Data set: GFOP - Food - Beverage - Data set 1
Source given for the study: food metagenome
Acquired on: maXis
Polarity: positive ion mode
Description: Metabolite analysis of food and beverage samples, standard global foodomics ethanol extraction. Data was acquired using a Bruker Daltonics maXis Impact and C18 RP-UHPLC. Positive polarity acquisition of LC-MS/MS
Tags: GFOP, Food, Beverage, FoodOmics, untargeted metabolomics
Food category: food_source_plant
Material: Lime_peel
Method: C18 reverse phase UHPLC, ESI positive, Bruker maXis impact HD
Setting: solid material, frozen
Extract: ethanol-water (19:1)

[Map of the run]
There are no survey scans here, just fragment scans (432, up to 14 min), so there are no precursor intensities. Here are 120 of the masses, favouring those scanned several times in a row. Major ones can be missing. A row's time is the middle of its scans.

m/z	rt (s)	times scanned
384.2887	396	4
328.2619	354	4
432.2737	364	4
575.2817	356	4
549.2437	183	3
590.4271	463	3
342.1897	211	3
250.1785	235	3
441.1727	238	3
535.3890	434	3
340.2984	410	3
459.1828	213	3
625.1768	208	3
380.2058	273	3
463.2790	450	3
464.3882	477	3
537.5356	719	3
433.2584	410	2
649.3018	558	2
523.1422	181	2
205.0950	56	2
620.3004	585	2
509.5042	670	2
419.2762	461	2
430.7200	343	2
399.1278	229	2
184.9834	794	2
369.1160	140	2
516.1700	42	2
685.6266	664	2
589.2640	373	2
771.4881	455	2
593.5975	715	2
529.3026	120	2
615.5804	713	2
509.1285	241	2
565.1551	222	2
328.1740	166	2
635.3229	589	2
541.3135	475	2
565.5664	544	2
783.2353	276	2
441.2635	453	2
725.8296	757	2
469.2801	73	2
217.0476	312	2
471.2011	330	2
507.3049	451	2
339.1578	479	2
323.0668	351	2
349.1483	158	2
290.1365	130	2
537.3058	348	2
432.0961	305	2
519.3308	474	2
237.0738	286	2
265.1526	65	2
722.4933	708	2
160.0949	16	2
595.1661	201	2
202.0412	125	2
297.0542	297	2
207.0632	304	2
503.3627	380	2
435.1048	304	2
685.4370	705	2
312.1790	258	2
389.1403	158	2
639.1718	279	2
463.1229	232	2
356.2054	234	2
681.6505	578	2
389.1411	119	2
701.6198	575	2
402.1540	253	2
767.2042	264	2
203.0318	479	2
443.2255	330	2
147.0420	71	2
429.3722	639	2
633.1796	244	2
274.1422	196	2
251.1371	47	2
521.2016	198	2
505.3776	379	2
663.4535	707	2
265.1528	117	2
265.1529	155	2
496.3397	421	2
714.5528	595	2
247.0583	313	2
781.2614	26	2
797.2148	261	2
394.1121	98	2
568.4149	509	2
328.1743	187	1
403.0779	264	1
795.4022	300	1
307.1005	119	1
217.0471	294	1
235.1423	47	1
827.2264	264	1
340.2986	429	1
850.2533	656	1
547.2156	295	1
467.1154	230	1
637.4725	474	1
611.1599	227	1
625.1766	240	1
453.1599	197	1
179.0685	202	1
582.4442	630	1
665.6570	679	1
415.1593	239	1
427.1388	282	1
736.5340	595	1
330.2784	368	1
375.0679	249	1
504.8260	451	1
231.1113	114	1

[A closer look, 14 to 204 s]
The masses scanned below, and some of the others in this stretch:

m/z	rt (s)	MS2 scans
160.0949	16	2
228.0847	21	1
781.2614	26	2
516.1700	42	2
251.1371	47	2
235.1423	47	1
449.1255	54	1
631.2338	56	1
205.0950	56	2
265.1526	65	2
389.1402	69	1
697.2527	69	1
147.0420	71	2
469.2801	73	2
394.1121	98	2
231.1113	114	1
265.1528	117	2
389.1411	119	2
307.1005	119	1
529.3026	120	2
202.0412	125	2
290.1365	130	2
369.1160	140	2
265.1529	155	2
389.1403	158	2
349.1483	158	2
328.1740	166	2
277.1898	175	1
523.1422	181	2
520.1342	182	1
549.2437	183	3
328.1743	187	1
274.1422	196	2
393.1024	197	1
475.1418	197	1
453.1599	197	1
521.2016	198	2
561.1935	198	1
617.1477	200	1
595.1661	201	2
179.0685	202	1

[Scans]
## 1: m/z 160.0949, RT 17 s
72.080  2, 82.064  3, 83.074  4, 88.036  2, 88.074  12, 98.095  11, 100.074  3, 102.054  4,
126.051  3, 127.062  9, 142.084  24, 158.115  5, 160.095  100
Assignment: The ion is C7H14NO3+. This scan alone may not settle the call. (p = 0.91).
Annotated peaks:
160.095 C7H14NO3+ precursor
142.084 C7H12NO2+ loss of H2O
102.054 C4H8NO2+ loss of C3H6O
100.074 C5H10NO+ loss of C2H4O2
98.095 C6H12N+ loss of CH2O3
88.074 C4H10NO+ loss of C3H4O2
82.064 C5H8N+ loss of C2H6O3
72.080 C4H10N+ loss of C3H4O3

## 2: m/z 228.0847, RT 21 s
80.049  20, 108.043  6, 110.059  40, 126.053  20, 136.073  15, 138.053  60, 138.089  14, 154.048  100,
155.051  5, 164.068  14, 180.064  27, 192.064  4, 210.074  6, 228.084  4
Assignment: Ion formula probably C10H14NO5+. This scan alone may not settle the call. (p = 0.83).
Annotated peaks:
228.084 C10H14NO5+ precursor
210.074 C10H12NO4+ loss of H2O
192.064 C10H10NO3+ loss of 2 H2O
180.064 C9H10NO3+ loss of CH4O2
164.068 C9H10NO2+ loss of CH2O2 + H2O
154.048 C7H8NO3+ loss of C3H6O2
138.089 C8H12NO+ loss of C2H2O4
138.053 C7H8NO2+ loss of C3H6O3
136.073 C8H10NO+ loss of C2H4O4
126.053 C6H8NO2+
110.059 C6H8NO+
108.043 C6H6NO+
80.049 C5H6N+

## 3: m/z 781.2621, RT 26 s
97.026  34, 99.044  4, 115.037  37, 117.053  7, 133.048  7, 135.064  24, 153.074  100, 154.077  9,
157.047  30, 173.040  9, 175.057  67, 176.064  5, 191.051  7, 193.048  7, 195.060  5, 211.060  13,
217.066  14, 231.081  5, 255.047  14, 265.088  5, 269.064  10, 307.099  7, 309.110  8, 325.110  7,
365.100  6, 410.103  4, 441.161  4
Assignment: Ion formula probably C29H49O24+. (p = 0.55).
Annotated peaks:
325.110 C12H21O10+
309.110 C19H17O4+
307.099 C12H19O9+
269.064 C12H13O7+
265.088 C10H17O8+
255.047 C11H11O7+
231.081 C10H15O6+
217.066 C9H13O6+
193.048 C10H9O4+
191.051 C7H11O6+
175.057 C7H11O5+
157.047 C7H9O4+
153.074 C5H13O5+
135.064 C5H11O4+
133.048 C5H9O4+
117.053 C5H9O3+
115.037 C5H7O3+
99.044 C5H7O2+
97.026 C5H5O2+

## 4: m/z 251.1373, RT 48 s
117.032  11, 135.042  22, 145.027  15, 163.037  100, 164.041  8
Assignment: Likely Caffeoyl putrescin, NCCCCNC(=O)C=Cc1ccc(O)c(O)c1 (C13H18N2O3, [M+H]+). (p = 0.88).
Ranked candidates for C13H18N2O3 [M+H]+:
0.88 Caffeoyl putrescin, NCCCCNC(=O)C=Cc1ccc(O)c(O)c1
0.12 none of these
Annotated peaks:
163.037 C9H7O3+ caffeoyl acylium
135.042 C8H7O2+
117.032 C8H5O+

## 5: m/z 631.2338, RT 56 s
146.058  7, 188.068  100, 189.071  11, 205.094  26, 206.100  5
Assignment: Ion formula probably C27H42NaO15+. What was isolated is the M+2 isotope of that ion.

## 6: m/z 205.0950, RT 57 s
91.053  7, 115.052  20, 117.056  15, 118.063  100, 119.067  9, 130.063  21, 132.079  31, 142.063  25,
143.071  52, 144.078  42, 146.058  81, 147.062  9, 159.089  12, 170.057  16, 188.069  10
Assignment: Likely Tryptophan, NC(Cc1c[nH]c2ccccc12)C(=O)O (C11H12N2O2, [M+H]+). (p = 0.72). Likely class: Indoles and derivatives.
Ranked candidates for C11H12N2O2 [M+H]+:
0.72 Tryptophan, NC(Cc1c[nH]c2ccccc12)C(=O)O
0.28 none of these
Annotated peaks:
188.069 C11H10NO2+ loss of NH3
170.057 C11H8NO+ loss of H2O + NH3
159.089 C10H11N2+ tryptophan immonium
146.058 C9H8NO+ loss of C2H5NO
144.078 C10H10N+ loss of CH3NO2
142.063 C10H8N+ loss of CH5NO2
132.079 C9H10N+ loss of C2H3NO2
130.063 C9H8N+ indolylmethyl (quinolinium)
118.063 C8H8N+ loss of C3H5NO2
115.052 C9H7+ loss of C2H6N2O2
91.053 C7H7+

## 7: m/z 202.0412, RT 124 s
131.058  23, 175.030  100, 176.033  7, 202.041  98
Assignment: Likely Thiabendazole, c1ccc2[nH]c(-c3cscn3)nc2c1 (C10H7N3S, [M+H]+). (p = 0.81).
Ranked candidates:
0.81 Thiabendazole, c1ccc2[nH]c(-c3cscn3)nc2c1 as [M+H]+
0.07 4-(3H-benzimidazol-1-ium-1-yl)-1,3-thiazole, c1ccc2c(c1)[nH]c[n+]2-c1cscn1 as [M+H]+
0.12 none of these
Annotated peaks:
202.041 C10H8N3S+ precursor
175.030 C9H7N2S+ loss of HCN
131.058 C8H7N2+ loss of C2HNS

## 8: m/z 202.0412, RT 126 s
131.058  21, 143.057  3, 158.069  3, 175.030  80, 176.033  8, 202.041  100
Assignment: Likely Thiabendazole, c1ccc2[nH]c(-c3cscn3)nc2c1 (C10H7N3S, [M+H]+). (p = 0.81). Likely class: Benzimidazoles.
Ranked candidates:
0.81 Thiabendazole, c1ccc2[nH]c(-c3cscn3)nc2c1 as [M+H]+
0.07 4-(3H-benzimidazol-1-ium-1-yl)-1,3-thiazole, c1ccc2c(c1)[nH]c[n+]2-c1cscn1 as [M+H]+
0.12 none of these
Annotated peaks:
202.041 C10H8N3S+ precursor
175.030 C9H7N2S+ loss of HCN
158.069 C9H8N3+ loss of CS
143.057 C9H7N2+ loss of CHNS
131.058 C8H7N2+ loss of C2HNS

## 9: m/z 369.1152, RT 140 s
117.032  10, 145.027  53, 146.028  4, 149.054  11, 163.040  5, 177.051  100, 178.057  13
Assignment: Ion formula probably C17H21O9+. This scan alone may not settle the call. (p = 0.89).
Ranked candidates for C17H22O10 [M+H-H2O]+:
0.12 COc1cc(C=CC(=O)OCC2OC(O)C(O)C(O)C2O)cc(OC)c1O
0.11 Sinapoylhexoside, COc1cc(C=CC(=O)OC2OC(CO)C(O)C(O)C2O)cc(OC)c1O
0.05 COc1cc(C=CC(=O)OCC(O)C(O)C(O)C(O)C=O)cc(OC)c1O
0.72 none of these
Annotated peaks:
177.051 C10H9O3+
145.027 C9H5O2+
117.032 C8H5O+

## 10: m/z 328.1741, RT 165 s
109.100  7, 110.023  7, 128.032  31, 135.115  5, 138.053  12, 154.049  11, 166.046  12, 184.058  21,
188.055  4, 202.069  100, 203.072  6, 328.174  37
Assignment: Ion C16H26NO6+, likely [M+H]+ of C16H25NO6; structure open. (p = 0.80).
Annotated peaks:
328.174 C16H26NO6+ precursor
202.069 C8H12NO5+
188.055 C7H10NO5+
184.058 C8H10NO4+
166.046 C8H8NO3+
154.049 C7H8NO3+
138.053 C7H8NO2+
135.115 C10H15+
128.032 C5H6NO3+
110.023 C5H4NO2+
109.100 C8H13+

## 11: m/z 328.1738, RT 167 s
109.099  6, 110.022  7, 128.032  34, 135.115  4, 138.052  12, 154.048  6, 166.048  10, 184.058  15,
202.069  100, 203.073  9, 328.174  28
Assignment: Ion C16H26NO6+, likely [M+H]+ of C16H25NO6; structure open. (p = 0.80).
Annotated peaks:
328.174 C16H26NO6+ precursor
202.069 C8H12NO5+
184.058 C8H10NO4+
166.048 C8H8NO3+
154.048 C7H8NO3+
138.052 C7H8NO2+
135.115 C10H15+
128.032 C5H6NO3+
110.022 C5H4NO2+
109.099 C8H13+

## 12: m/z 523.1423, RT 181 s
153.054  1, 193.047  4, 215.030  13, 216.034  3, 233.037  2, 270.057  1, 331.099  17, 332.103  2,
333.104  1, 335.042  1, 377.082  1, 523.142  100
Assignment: Likely COc1cc2ccc(=O)oc2cc1OC1OC(COC2OC(C)C(O)C(O)C2O)C(O)C(O)C1O or a close isomer (C22H28O13, [M+Na]+). (p = 0.76).
Annotated peaks:
523.142 C22H28NaO13+ precursor
153.054 C8H9O3+

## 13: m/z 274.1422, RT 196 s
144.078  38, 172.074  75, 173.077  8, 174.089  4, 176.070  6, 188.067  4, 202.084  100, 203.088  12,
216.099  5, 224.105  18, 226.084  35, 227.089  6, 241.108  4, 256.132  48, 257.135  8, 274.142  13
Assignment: Ion C16H20NO3+, likely [M+H]+ of C16H19NO3; structure open. (p = 0.93).
Ranked candidates:
0.14 COc1c(CC2OC2(C)C)c(=O)n(C)c2ccccc12 as [M+H]+
0.11 Edulinine, COc1c(CC(O)C(C)(C)O)c(=O)n(C)c2ccccc12 as [M+H-H2O]+
0.11 Orijanone, COc1c(CC(=O)C(C)C)c(=O)n(C)c2ccccc12 as [M+H]+
0.06 COc1c2c(nc3c(C)cccc13)OC(C(C)(C)O)C2 as [M+H]+ (in silico)
0.58 none of these
Annotated peaks:
274.142 C16H20NO3+ precursor
256.132 C16H18NO2+ loss of H2O
226.084 C14H12NO2+
224.105 C15H14NO+
216.099 C13H14NO2+ loss of C3H6O
202.084 C12H12NO2+ loss of C4H8O
188.067 C11H10NO2+ loss of C5H10O
176.070 C10H10NO2+ loss of C6H10O
174.089 C11H12NO+
172.074 C11H10NO+
144.078 C10H10N+

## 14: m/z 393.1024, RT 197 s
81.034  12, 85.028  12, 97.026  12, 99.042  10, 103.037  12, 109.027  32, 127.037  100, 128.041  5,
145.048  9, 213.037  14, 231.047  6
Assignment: The ion is C15H21O12+. (p = 0.98).
Annotated peaks:
231.047 C9H11O7+
213.037 C9H9O6+
145.048 C6H9O4+
127.037 C6H7O3+
109.027 C6H5O2+
103.037 C4H7O3+
99.042 C5H7O2+
97.026 C5H5O2+
85.028 C4H5O2+
81.034 C5H5O+

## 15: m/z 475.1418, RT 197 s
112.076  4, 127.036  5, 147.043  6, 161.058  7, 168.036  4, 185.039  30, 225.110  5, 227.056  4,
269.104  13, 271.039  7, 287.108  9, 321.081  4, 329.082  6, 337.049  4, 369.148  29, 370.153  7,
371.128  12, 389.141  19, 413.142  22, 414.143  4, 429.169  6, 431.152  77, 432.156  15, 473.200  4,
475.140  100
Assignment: Ion C18H28NaO13+, likely [M+Na]+ of C18H28O13; structure open. (p = 0.97).
Annotated peaks:
475.140 C18H28NaO13+ precursor
431.152 C17H28NaO11+ loss of CO2
369.148 C16H26NaO8+
337.049 C15H13O9+
321.081 C12H17O10+
225.110 C12H17O4+
185.039 C6H10NaO5+
161.058 C10H9O2+
147.043 C9H7O2+

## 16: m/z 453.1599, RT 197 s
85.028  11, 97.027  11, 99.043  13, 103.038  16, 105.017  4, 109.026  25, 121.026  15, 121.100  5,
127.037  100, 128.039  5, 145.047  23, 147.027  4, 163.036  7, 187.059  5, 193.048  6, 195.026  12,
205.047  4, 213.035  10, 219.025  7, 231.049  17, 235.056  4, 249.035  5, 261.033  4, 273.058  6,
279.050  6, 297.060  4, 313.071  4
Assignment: Elutes with scan 15, and together they fit one molecule, C18H28O13, as [M+Na]+ there and [M+H]+ here. The ion is then C18H29O13+.
Annotated peaks:
313.071 C10H17O11+
273.058 C11H13O8+
249.035 C12H9O6+
235.056 C12H11O5+
231.049 C9H11O7+
219.025 C11H7O5+
213.035 C9H9O6+
205.047 C11H9O4+
195.026 C9H7O5+
193.048 C10H9O4+
187.059 C8H11O5+
163.036 C9H7O3+
147.027 C5H7O5+
145.047 C6H9O4+
127.037 C6H7O3+
121.100 C9H13+
121.026 C7H5O2+
109.026 C6H5O2+
105.017 C3H5O4+
103.038 C4H7O3+
99.043 C5H7O2+
97.027 C5H5O2+
85.028 C4H5O2+

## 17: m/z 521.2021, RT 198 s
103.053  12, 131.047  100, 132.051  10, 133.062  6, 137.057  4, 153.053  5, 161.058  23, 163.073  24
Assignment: The ion is C26H33O11+. (p = 1.00).
Annotated peaks:
163.073 C10H11O2+
161.058 C10H9O2+
153.053 C8H9O3+
137.057 C8H9O2+
133.062 C9H9O+
131.047 C9H7O+
103.053 C8H7+

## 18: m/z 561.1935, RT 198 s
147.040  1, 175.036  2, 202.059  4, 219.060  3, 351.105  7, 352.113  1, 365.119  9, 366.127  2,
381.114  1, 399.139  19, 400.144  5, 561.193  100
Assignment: Ion C26H34NaO12+, likely [M+Na]+ of C26H34O12; structure open. (p = 0.99).
Ranked candidates for C26H34O12 [M+Na]+:
0.45 Citrusin A, COc1cc(C=CCO)ccc1OC(CO)C(O)c1ccc(OC2OC(CO)C(O)C(O)C2O)c(OC)c1
0.04 COc1cc(C(O)C(COC2OC(CO)C(O)C(O)C2O)Oc2ccc(C=CCO)cc2OC)ccc1O
0.03 COc1ccc(C=CCO)cc1OC(CO)C(O)c1ccc(OC2OC(CO)C(O)C(O)C2O)c(OC)c1
0.48 none of these
Annotated peaks:
561.193 C26H34NaO12+ precursor
147.040 C7H8NaO2+

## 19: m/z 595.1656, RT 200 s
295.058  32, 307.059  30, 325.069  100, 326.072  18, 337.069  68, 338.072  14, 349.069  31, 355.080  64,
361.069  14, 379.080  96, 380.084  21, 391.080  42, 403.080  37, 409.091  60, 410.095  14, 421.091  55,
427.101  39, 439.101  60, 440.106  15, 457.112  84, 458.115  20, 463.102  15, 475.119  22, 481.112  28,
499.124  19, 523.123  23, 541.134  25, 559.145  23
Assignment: The ion is C27H31O15+. (p = 1.00).
Annotated peaks:
523.123 C27H23O11+
475.119 C23H23O11+
439.101 C16H23O14+
421.091 C16H21O13+
409.091 C15H21O13+
403.080 C16H19O12+
391.080 C15H19O12+
379.080 C14H19O12+
361.069 C14H17O11+
349.069 C13H17O11+
295.058 C17H11O5+

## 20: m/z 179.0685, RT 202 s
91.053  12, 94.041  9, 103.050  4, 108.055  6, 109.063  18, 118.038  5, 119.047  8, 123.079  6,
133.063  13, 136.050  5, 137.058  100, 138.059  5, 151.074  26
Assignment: The ion is C10H11O3+. (p = 1.00).
Annotated peaks:
151.074 C9H11O2+ loss of CO
137.058 C8H9O2+ loss of C2H2O
133.063 C9H9O+ loss of CH2O2
123.079 C8H11O+ loss of C2O2
119.047 C8H7O+ loss of C2H4O2
109.063 C7H9O+ loss of C3H2O2
91.053 C7H7+ loss of C3H4O3

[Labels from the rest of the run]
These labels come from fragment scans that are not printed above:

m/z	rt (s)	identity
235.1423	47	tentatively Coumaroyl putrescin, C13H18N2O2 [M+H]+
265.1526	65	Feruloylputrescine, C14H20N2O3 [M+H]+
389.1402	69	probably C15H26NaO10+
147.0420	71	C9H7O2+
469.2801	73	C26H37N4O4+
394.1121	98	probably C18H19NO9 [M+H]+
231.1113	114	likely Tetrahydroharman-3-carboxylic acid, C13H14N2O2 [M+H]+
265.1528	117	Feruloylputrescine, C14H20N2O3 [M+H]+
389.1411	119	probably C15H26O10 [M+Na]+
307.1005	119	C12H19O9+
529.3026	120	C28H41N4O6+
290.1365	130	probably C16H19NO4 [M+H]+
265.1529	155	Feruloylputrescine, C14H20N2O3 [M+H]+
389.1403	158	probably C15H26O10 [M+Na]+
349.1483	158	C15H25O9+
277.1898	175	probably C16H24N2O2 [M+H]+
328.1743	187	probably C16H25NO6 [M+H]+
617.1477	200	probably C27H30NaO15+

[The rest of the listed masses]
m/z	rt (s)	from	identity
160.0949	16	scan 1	probably C7H14NO3+
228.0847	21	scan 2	tentatively C10H14NO5+
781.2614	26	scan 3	tentatively C29H49O24+
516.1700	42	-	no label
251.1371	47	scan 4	likely Caffeoyl putrescin, C13H18N2O3 [M+H]+
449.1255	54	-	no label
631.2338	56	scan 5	perhaps an isotope peak of C27H42NaO15+
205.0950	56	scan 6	likely Tryptophan, C11H12N2O2 [M+H]+
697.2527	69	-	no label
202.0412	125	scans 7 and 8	likely Thiabendazole, C10H7N3S [M+H]+
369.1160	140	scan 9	tentatively C17H21O9+
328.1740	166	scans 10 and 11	probably C16H25NO6 [M+H]+
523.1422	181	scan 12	likely COc1cc2ccc(=O)oc2cc1OC1OC(COC2OC(C)C(O)C(O)C2O)C(O)C(O)C1O or an isomer, C22H28O13 [M+Na]+
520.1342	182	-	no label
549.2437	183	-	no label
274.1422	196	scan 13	probably C16H19NO3 [M+H]+
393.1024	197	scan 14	C15H21O12+
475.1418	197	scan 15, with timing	probably [M+Na]+ of the molecule that gives 453.1599 (C18H28O13)
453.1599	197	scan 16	probably C18H28O13 [M+H]+
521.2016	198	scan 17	C26H33O11+
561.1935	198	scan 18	probably C26H34O12 [M+Na]+
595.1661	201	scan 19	C27H31O15+
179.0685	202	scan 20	C10H11O3+

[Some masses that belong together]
- At 197 s, 2 masses probably come from one molecule, C18H28O13: 453.1599 [M+H]+ and 475.1418 [M+Na]+.